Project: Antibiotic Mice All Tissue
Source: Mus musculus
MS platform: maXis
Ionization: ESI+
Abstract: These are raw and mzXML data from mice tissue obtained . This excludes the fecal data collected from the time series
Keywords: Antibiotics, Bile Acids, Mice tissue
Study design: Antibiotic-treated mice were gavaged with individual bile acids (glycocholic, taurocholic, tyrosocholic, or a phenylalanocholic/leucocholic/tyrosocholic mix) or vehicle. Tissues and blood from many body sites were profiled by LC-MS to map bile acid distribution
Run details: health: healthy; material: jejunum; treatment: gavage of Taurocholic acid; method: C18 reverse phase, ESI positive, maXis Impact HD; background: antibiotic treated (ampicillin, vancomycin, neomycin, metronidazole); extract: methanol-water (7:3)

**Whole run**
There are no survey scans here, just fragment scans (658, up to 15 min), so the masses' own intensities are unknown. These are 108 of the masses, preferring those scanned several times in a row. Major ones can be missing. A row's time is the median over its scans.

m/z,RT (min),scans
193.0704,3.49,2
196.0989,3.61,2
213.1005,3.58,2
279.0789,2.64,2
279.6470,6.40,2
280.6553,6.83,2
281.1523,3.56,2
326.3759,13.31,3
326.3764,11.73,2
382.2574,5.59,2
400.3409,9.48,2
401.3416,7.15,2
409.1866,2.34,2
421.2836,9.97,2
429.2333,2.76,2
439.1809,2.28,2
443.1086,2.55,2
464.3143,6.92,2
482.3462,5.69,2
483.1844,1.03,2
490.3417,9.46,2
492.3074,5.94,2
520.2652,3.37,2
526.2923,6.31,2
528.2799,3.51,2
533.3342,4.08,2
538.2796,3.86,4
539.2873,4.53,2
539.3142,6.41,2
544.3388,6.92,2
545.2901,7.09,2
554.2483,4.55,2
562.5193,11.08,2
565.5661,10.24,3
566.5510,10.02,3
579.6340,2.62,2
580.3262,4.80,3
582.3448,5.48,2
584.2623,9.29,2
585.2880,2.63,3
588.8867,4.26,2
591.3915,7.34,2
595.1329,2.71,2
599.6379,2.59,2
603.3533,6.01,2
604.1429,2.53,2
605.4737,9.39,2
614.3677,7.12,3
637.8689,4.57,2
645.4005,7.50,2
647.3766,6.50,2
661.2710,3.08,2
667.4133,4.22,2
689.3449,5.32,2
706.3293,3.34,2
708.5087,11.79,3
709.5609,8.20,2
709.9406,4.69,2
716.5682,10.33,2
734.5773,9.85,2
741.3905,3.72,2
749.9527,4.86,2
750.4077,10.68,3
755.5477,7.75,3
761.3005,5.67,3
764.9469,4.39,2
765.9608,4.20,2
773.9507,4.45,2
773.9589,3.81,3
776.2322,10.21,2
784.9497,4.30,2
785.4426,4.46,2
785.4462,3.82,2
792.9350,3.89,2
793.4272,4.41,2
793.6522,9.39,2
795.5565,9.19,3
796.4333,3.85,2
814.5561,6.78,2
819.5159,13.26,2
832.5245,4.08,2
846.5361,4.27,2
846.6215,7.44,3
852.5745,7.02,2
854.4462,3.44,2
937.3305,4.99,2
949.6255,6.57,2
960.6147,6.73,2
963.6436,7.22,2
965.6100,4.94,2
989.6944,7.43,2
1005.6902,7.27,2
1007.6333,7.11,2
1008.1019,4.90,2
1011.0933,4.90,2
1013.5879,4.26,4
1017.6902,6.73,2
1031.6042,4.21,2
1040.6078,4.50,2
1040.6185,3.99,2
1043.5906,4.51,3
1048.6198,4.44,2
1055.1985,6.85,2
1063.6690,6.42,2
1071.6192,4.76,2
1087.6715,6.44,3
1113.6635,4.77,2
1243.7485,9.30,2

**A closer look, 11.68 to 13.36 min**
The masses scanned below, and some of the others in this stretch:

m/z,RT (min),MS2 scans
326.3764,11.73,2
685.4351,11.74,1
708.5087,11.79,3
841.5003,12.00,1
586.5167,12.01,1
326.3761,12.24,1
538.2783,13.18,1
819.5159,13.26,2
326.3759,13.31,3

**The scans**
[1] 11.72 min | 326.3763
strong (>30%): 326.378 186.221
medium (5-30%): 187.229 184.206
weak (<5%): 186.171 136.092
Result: Tentatively Didecyl-dimethylammonium, CCCCCCCCCC[N+](C)(C)CCCCCCCCCC or a related isomer (C22H48N, [M]+). Confidence 0.51. Class: Organonitrogen compounds.
Peak assignments:
326.378 = C22H48N+ (precursor)
186.221 = C12H28N+
184.206 = C12H26N+

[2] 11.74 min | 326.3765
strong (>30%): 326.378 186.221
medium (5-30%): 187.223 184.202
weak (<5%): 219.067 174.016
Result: Tentatively Didecyl-dimethylammonium, CCCCCCCCCC[N+](C)(C)CCCCCCCCCC or a related isomer (C22H48N, [M]+). Confidence 0.51. Class: Organonitrogen compounds.
Peak assignments:
326.378 = C22H48N+ (precursor)
186.221 = C12H28N+

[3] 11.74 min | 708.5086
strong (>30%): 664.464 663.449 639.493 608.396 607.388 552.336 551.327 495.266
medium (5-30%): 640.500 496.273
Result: Losses from the precursor: C2H7N to 663.449. Candidate ion formulas, none certain: C40H70NO9+ 0.17. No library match.

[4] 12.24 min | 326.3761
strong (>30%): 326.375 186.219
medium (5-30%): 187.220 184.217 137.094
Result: Tentatively Didecyl-dimethylammonium, CCCCCCCCCC[N+](C)(C)CCCCCCCCCC or a related isomer (C22H48N, [M]+). Much of the strong signal is not assigned to this ion.

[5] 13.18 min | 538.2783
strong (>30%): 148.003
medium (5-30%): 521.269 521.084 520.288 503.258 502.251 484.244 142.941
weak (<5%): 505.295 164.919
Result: Tentative composition C26H45NNaO7S+. Confidence 0.82. Class: Steroids and steroid derivatives.
Peak assignments:
142.941 = C2NaO4S+

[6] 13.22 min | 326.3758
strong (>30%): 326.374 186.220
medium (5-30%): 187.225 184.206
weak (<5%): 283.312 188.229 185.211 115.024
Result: Candidate ion formulas, none certain: C22H48N+ 0.36. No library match.

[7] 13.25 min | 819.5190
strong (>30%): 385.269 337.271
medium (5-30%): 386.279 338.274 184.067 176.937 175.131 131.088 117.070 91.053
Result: Tentative composition C46H76O10P+. Another ion of the same compound would help confirm this. Confidence 0.67.
Peak assignments:
117.070 = C9H9+
91.053 = C7H7+

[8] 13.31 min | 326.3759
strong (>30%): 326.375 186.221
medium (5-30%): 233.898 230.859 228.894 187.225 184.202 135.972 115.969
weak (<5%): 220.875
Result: Candidate ion formulas, none certain: C22H48N+ 0.08. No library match.

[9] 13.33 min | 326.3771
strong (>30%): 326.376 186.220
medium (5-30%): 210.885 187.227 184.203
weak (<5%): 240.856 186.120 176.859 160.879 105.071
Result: Candidate ion formulas, none certain: C22H48N+ 0.16. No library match.

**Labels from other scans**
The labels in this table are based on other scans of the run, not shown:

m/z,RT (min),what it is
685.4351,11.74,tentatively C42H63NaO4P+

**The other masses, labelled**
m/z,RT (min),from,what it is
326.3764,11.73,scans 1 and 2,"tentatively Didecyl-dimethylammonium or an isomer, C22H48N [M]+, usually a lab contaminant"
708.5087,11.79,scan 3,unassigned
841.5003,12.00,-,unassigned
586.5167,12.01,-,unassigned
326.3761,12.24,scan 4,"tentatively Didecyl-dimethylammonium or an isomer, C22H48N [M]+ (the spectrum may be mixed), usually a lab contaminant"
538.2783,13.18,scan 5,tentatively C26H45NNaO7S+
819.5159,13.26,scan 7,tentatively C46H76O10P+
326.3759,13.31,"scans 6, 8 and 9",unassigned